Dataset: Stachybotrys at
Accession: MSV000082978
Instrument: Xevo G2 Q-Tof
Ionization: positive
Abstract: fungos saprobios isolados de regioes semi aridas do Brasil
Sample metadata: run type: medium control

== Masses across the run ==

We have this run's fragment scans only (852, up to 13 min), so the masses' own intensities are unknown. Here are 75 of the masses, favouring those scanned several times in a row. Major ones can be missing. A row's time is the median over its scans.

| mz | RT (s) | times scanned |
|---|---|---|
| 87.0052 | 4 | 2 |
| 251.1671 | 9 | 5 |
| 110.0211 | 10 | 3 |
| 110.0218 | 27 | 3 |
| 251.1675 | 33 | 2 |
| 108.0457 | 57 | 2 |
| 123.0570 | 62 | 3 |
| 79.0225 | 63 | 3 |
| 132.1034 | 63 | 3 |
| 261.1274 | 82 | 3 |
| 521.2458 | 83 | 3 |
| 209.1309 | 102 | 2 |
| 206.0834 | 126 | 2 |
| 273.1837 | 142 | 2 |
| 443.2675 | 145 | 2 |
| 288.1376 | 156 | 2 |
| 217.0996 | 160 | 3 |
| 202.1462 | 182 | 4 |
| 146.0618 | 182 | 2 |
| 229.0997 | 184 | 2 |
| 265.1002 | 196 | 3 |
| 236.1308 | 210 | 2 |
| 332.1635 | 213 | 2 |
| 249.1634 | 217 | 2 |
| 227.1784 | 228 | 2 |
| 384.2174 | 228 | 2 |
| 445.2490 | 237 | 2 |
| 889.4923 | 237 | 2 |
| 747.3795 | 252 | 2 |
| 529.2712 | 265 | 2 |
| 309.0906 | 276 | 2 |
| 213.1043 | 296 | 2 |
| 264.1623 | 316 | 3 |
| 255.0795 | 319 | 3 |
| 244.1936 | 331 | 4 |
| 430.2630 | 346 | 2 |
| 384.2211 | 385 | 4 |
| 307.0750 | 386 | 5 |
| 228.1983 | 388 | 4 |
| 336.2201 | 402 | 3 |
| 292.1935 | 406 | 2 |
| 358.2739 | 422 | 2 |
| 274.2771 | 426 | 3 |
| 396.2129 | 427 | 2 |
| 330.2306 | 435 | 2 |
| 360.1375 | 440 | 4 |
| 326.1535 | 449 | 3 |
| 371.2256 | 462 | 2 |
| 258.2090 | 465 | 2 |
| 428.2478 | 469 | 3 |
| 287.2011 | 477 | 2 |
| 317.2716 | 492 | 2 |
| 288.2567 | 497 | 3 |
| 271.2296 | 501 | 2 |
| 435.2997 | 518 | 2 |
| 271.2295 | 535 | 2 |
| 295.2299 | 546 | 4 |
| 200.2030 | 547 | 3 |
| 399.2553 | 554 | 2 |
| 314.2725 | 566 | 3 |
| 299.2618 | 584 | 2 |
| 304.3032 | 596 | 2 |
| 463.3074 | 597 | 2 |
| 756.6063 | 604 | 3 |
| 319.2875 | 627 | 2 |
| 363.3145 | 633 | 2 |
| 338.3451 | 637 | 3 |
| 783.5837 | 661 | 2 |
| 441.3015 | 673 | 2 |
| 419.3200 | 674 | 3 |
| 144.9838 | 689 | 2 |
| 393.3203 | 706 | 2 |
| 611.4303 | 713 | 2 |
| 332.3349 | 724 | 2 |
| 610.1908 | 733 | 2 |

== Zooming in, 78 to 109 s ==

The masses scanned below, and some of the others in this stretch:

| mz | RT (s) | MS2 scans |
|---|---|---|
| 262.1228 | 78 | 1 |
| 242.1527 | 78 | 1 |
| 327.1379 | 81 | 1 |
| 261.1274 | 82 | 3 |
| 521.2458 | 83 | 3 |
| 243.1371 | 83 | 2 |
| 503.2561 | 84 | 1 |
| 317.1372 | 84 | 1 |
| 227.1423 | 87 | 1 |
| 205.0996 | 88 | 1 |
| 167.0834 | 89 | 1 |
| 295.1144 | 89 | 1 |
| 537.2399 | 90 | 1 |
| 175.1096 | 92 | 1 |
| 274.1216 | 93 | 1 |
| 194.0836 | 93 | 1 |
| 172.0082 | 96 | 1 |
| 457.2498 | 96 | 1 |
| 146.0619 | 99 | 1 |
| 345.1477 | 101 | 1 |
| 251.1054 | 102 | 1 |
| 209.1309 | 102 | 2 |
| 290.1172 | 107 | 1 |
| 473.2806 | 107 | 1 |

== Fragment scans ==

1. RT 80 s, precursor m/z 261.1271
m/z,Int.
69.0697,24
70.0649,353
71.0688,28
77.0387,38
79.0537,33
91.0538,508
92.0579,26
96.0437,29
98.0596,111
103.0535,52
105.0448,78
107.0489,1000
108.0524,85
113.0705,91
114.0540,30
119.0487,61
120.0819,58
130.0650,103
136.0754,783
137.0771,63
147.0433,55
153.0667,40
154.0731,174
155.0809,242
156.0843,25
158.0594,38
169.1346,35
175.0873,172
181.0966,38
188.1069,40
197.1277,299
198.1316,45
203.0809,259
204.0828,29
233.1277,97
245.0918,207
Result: Composition C14H17N2O3+; not identified further. Confidence 1.00. Class: Carboxylic acids and derivatives. Possibly formed in the source.
Peak assignments:
- 245.0918: C13H13N2O3+ (CH4 lost)
- 233.1277: C13H17N2O2+ (CO lost)
- 203.0809: C11H11N2O2+ (C3H6O lost)
- 175.0873: C10H11N2O+ (C4H6O2 lost)
- 155.0809: C7H11N2O2+
- 154.0731: C7H10N2O2+•
- 147.0433: C9H7O2+
- 136.0754: C8H10NO+
- 130.0650: C9H8N+
- 119.0487: C8H7O+
- 113.0705: C5H9N2O+
- 107.0489: C7H7O+
- 105.0448: C6H5N2+
- 103.0535: C8H7+
- 98.0596: C5H8NO+
- 91.0538: C7H7+
- 70.0649: C4H8N+

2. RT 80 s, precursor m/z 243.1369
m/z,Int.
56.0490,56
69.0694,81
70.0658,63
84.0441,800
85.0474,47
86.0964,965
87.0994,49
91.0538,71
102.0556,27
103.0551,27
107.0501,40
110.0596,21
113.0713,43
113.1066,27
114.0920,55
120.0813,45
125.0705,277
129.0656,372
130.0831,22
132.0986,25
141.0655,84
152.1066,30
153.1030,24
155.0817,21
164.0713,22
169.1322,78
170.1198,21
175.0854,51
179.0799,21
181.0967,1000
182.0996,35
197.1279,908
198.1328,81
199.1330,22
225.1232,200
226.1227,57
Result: Composition C11H19N2O4+; not identified further. Confidence 1.00. Class: Carboxylic acids and derivatives.
Peak assignments:
- 225.1232: C11H17N2O3+ (H2O lost)
- 197.1279: C10H17N2O2+ (CH2O2 lost)
- 181.0967: C9H13N2O2+ (C2H6O2 lost)
- 175.0854: C10H11N2O+
- 169.1322: C9H17N2O+ (C2H2O3 lost)
- 141.0655: C6H9N2O2+
- 129.0656: C5H9N2O2+
- 125.0705: C6H9N2O+
- 120.0813: C8H10N+
- 114.0920: C6H12NO+
- 113.0713: C5H9N2O+
- 91.0538: C7H7+
- 86.0964: C5H12N+
- 84.0441: C4H6NO+
- 70.0658: C4H8N+
- 69.0694: C5H9+
- 56.0490: C3H6N+

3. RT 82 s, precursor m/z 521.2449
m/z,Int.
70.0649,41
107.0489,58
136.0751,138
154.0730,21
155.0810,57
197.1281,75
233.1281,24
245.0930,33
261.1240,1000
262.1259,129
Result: Composition C28H33N4O6+; not identified further. Confidence 1.00. Class: Carboxylic acids and derivatives.
Peak assignments:
- 261.1240: C14H17N2O3+
- 197.1281: C10H17N2O2+
- 155.0810: C7H11N2O2+
- 136.0751: C8H10NO+
- 107.0489: C7H7O+
- 70.0649: C4H8N+

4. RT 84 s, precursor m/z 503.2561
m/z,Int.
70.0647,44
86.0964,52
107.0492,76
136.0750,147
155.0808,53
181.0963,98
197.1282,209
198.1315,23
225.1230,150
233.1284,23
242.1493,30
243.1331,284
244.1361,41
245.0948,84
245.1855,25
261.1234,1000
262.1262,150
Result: Tentative composition C25H35N4O7+. Confidence 0.52.
Peak assignments:
- 261.1234: C14H17N2O3+
- 245.0948: C18H13O+
- 243.1331: C11H19N2O4+
- 225.1230: C11H17N2O3+
- 197.1282: C10H17N2O2+
- 181.0963: C9H13N2O2+
- 155.0808: C7H11N2O2+
- 136.0750: C8H10NO+
- 107.0492: C7H7O+
- 86.0964: C5H12N+
- 70.0647: C4H8N+

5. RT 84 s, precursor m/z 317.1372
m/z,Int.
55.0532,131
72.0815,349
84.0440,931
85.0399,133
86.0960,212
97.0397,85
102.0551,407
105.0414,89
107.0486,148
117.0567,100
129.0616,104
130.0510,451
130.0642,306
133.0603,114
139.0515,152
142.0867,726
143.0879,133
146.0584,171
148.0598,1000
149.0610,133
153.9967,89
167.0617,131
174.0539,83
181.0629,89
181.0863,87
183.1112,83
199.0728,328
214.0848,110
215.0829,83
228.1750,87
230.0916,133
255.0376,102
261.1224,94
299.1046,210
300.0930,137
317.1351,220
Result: C13H21N2O7+; most likely C13H20N2O7 as [M+H]+. No structure assigned. Confidence 0.83. Class: Carboxylic acids and derivatives.
Peak assignments:
- 317.1351: C13H21N2O7+ (precursor)
- 183.1112: C9H15N2O2+
- 181.0863: C10H13O3+
- 174.0539: C10H8NO2+
- 148.0598: C5H10NO4+
- 142.0867: C7H12NO2+
- 133.0603: C4H9N2O3+
- 130.0642: C9H8N+
- 107.0486: C7H7O+
- 102.0551: C4H8NO2+
- 97.0397: C4H5N2O+
- 86.0960: C5H12N+
- 85.0399: C3H5N2O+
- 84.0440: C4H6NO+
- 72.0815: C4H10N+
- 55.0532: C4H7+

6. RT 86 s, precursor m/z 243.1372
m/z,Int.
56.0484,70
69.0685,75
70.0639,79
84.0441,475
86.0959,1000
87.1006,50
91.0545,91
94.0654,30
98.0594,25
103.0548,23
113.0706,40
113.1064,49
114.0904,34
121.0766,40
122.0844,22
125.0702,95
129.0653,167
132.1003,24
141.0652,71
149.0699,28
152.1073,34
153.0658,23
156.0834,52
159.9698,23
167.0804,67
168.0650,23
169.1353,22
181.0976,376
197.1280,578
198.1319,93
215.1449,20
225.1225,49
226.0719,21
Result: C11H19N2O4+; most likely C11H18N2O4 as [M+H]+. No structure assigned. Confidence 0.79. Class: Carboxylic acids and derivatives.
Candidates for C11H18N2O4 [M+H]+, with the chance of each:
- 3-(5-butan-2-yl-3,6-dioxopiperazin-2-yl)propanoic acid, CCC(C)C1NC(=O)C(CCC(=O)O)NC1=O, p=7%
- PyroglutamylIsoleucine, CCC(C)C(NC(=O)C1CCC(=O)N1)C(=O)O, p=6%
- Pyroglutamylleucine, CC(C)CC(NC(=O)C1CCC(=O)N1)C(=O)O, p=5%
- not listed, p=82%
Peak assignments:
- 225.1225: C11H17N2O3+ (H2O lost)
- 197.1280: C10H17N2O2+ (CH2O2 lost)
- 181.0976: C9H13N2O2+ (C2H6O2 lost)
- 167.0804: C8H11N2O2+ (C3H8O2 lost)
- 141.0652: C6H9N2O2+
- 129.0653: C5H9N2O2+
- 125.0702: C6H9N2O+
- 121.0766: C7H9N2+
- 113.1064: C6H13N2+
- 113.0706: C5H9N2O+
- 91.0545: C7H7+
- 86.0959: C5H12N+
- 84.0441: C4H6NO+
- 70.0639: C4H8N+
- 56.0484: C3H6N+

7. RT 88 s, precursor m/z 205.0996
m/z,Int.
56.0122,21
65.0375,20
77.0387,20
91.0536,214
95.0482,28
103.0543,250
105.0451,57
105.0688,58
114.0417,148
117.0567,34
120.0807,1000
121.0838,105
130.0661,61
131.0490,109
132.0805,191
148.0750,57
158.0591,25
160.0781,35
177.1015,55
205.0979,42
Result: C11H13N2O2+; most likely C11H12N2O2 as [M+H]+. No structure assigned. Confidence 0.98. Class: Carboxylic acids and derivatives.
Peak assignments:
- 205.0979: C11H13N2O2+ (precursor)
- 177.1015: C10H13N2O+ (CO lost)
- 148.0750: C9H10NO+ (C2H3NO lost)
- 132.0805: C9H10N+ (C2H3NO2 lost)
- 131.0490: C9H7O+ (C2H6N2O lost)
- 120.0807: C8H10N+ (C3H3NO2 lost)
- 105.0688: C8H9+
- 105.0451: C6H5N2+
- 103.0543: C8H7+
- 91.0536: C7H7+

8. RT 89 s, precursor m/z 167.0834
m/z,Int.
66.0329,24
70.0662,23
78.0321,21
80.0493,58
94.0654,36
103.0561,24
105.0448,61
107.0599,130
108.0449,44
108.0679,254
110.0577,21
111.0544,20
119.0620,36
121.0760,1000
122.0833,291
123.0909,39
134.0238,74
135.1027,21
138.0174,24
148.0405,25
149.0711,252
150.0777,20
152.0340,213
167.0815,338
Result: C8H11N2O2+; most likely C8H10N2O2 as [M+H]+. No structure assigned. Confidence 0.95.
Peak assignments:
- 167.0815: C8H11N2O2+ (precursor)
- 149.0711: C8H9N2O+ (H2O lost)
- 122.0833: C7H10N2+•
- 121.0760: C7H9N2+ (CH2O2 lost)
- 108.0679: C6H8N2+•
- 108.0449: C6H6NO+ (C2H5NO lost)
- 107.0599: C6H7N2+ (C2H4O2 lost)
- 105.0448: C6H5N2+ (C2H6O2 lost)
- 80.0493: C5H6N+ (C3H5NO2 lost)

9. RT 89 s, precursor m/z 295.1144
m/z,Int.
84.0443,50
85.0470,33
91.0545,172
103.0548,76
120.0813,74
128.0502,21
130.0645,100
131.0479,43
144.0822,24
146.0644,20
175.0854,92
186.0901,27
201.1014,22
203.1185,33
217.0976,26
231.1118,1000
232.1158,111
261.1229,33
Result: C14H19N2O3S+; most likely C14H18N2O3S as [M+H]+. No structure assigned. Confidence 0.95.
Peak assignments:
- 231.1118: C13H15N2O2+ (CH4OS lost)
- 175.0854: C10H11N2O+
- 131.0479: C9H7O+
- 130.0645: C9H8N+
- 120.0813: C8H10N+
- 103.0548: C8H7+
- 91.0545: C7H7+
- 84.0443: C4H6NO+

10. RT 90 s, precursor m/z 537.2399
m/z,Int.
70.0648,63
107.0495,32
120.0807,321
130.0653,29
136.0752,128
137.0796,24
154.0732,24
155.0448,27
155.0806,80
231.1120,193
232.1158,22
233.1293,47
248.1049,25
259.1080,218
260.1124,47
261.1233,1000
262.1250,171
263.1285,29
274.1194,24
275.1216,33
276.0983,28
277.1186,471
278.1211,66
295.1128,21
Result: Tentative composition C28H33N4O7+. Confidence 0.79.
Peak assignments:
- 277.1186: C14H17N2O4+
- 261.1233: C14H17N2O3+
- 259.1080: C14H15N2O3+
- 233.1293: C13H17N2O2+
- 231.1120: C13H15N2O2+
- 155.0806: C7H11N2O2+
- 136.0752: C8H10NO+
- 120.0807: C8H10N+
- 70.0648: C4H8N+

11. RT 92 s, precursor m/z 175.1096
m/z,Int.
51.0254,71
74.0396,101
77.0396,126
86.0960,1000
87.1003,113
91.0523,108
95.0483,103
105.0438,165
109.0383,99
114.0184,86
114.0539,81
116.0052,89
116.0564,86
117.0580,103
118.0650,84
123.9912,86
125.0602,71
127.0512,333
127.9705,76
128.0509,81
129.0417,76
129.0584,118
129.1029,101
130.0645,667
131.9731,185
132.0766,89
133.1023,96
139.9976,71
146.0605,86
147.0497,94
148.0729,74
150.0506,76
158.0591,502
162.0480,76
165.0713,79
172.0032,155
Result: C7H15N2O3+; most likely C7H14N2O3 as [M+H]+. No structure assigned.

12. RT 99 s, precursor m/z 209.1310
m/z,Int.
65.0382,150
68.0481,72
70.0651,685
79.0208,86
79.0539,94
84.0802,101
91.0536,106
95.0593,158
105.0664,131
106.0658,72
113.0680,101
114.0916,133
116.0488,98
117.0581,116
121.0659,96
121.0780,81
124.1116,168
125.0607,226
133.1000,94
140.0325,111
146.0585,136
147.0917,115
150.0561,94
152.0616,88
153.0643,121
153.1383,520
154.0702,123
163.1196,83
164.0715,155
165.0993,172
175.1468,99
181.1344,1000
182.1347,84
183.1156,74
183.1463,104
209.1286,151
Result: Tentative composition C11H17N2O2+. Confidence 0.61.
Peak assignments:
- 209.1286: C11H17N2O2+ (precursor)
- 181.1344: C10H17N2O+ (CO lost)
- 153.1383: C9H17N2+ (C2O2 lost)
- 147.0917: C9H11N2+ (C2H6O2 lost)
- 133.1000: C10H13+ (CH4N2O2 lost)
- 124.1116: C8H14N+ (C3H3NO2 lost)
- 117.0581: C8H7N+•
- 116.0488: C8H6N+
- 114.0916: C6H12NO+ (C5H5NO lost)
- 106.0658: C7H8N+
- 105.0664: C3H9N2O2+
- 95.0593: C5H7N2+
- 91.0536: C7H7+
- 84.0802: C5H10N+
- 79.0539: C6H7+
- 70.0651: C4H8N+
- 65.0382: C5H5+

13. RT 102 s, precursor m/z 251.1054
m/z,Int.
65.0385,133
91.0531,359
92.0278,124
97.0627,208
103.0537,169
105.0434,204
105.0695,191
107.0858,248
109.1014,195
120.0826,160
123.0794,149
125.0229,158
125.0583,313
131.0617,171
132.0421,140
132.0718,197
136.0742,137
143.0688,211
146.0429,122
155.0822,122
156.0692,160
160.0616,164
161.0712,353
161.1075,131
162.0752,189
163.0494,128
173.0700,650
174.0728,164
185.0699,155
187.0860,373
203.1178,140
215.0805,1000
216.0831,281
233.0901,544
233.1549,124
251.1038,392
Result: C12H15N2O4+; most likely C12H14N2O4 as [M+H]+. No structure assigned. Confidence 0.80.
Candidates for C12H14N2O4 [M+H]+, with the chance of each:
- OCC(O)C(O)C(O)c1cnc2ccccc2n1, p=21%
- 2-(furan-2-yl)-6-(2S,3S,4-trihydroxybutyl)pyrazine, OCC(O)C(O)Cc1cncc(-c2ccco2)n1, p=13%
- 2-(furan-2-yl)-5-(2S,3S,4-trihydroxybutyl)pyrazine, OCC(O)C(O)Cc1cnc(-c2ccco2)cn1, p=9%
- not listed, p=57%
Peak assignments:
- 251.1038: C12H15N2O4+ (precursor)
- 233.0901: C12H13N2O3+ (H2O lost)
- 215.0805: C12H11N2O2+ (2 H2O lost)
- 187.0860: C11H11N2O+ (CH2O2 + H2O lost)
- 185.0699: C11H9N2O+
- 173.0700: C10H9N2O+ (C2H6O3 lost)
- 163.0494: C8H7N2O2+ (C4H8O2 lost)
- 162.0752: C6H12NO4+ (C6H3N lost)
- 161.1075: C10H13N2+ (C2H2O4 lost)
- 161.0712: C9H9N2O+ (C3H6O3 lost)
- 155.0822: C7H11N2O2+ (C5H4O2 lost)
- 143.0688: C7H11O3+
- 125.0229: C6H5O3+
- 123.0794: C8H11O+
- 109.1014: C8H13+
- 107.0858: C8H11+
- 105.0695: C8H9+
- 105.0434: C6H5N2+
- 103.0537: C8H7+
- 91.0531: C7H7+
- 65.0385: C5H5+

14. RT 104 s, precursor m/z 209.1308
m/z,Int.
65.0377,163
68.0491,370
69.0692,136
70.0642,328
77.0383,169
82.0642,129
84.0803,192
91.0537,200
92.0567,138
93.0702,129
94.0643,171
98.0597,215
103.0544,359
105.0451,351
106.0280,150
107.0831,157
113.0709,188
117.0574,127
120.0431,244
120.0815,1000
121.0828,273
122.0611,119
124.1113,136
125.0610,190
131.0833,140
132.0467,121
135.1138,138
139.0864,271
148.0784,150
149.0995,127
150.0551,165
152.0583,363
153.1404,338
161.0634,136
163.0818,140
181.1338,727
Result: Tentative composition C11H17N2O2+. Confidence 0.78.
Peak assignments:
- 181.1338: C10H17N2O+ (CO lost)
- 152.0583: C7H8N2O2+•
- 150.0551: C8H8NO2+ (C3H9N lost)
- 139.0864: C7H11N2O+ (C4H6O lost)
- 124.1113: C8H14N+ (C3H3NO2 lost)
- 120.0815: C8H10N+ (C3H7NO2 lost)
- 120.0431: C7H6NO+ (C4H11NO lost)
- 117.0574: C8H7N+•
- 113.0709: C5H9N2O+ (C6H8O lost)
- 106.0280: C6H4NO+
- 105.0451: C6H5N2+
- 103.0544: C8H7+
- 98.0597: C5H8NO+
- 94.0643: C6H8N+
- 93.0702: C7H9+
- 91.0537: C7H7+
- 84.0803: C5H10N+
- 82.0642: C5H8N+
- 77.0383: C6H5+
- 70.0642: C4H8N+
- 69.0692: C5H9+
- 68.0491: C4H6N+
- 65.0377: C5H5+

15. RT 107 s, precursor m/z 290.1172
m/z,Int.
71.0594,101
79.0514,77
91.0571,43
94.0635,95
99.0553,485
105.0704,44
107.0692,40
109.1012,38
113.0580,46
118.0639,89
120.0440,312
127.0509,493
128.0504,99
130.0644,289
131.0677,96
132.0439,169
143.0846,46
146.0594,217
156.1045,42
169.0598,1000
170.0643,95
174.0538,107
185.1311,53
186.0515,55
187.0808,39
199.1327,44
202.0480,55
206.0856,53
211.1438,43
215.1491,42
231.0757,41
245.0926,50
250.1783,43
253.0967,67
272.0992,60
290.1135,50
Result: Small ions: 130.0644 C9H8N+, 99.0553 C4H7N2O+, 71.0594 C3H7N2+. Ranked ion formulas (unconfirmed): C14H16N3O4+ 0.13. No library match.

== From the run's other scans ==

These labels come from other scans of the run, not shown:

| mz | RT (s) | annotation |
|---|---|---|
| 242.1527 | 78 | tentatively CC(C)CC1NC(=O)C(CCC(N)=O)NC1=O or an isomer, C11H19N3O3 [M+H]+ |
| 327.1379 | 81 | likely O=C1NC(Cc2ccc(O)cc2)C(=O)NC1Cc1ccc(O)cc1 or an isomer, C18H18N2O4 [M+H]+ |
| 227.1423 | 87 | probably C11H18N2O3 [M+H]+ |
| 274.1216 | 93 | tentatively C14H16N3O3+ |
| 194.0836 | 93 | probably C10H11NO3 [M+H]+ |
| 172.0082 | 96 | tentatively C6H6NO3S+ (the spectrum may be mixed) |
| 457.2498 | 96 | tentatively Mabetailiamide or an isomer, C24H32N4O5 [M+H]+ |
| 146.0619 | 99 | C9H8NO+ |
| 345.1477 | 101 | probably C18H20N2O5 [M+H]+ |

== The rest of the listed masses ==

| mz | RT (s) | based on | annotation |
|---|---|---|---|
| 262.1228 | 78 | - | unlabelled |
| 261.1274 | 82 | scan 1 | C14H17N2O3+ |
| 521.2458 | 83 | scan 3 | C28H33N4O6+ |
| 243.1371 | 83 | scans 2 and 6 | probably C11H18N2O4 [M+H]+ |
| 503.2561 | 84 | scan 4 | tentatively C25H35N4O7+ |
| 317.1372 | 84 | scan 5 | probably C13H20N2O7 [M+H]+ |
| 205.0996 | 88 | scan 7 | probably C11H12N2O2 [M+H]+ |
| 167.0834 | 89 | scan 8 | probably C8H10N2O2 [M+H]+ |
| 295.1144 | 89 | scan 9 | probably C14H18N2O3S [M+H]+ |
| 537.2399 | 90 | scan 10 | tentatively C28H33N4O7+ |
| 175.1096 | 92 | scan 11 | probably C7H14N2O3 [M+H]+ |
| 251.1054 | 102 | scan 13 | probably C12H14N2O4 [M+H]+ |
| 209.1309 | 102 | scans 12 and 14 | tentatively C11H17N2O2+ |
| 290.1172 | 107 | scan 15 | unlabelled |
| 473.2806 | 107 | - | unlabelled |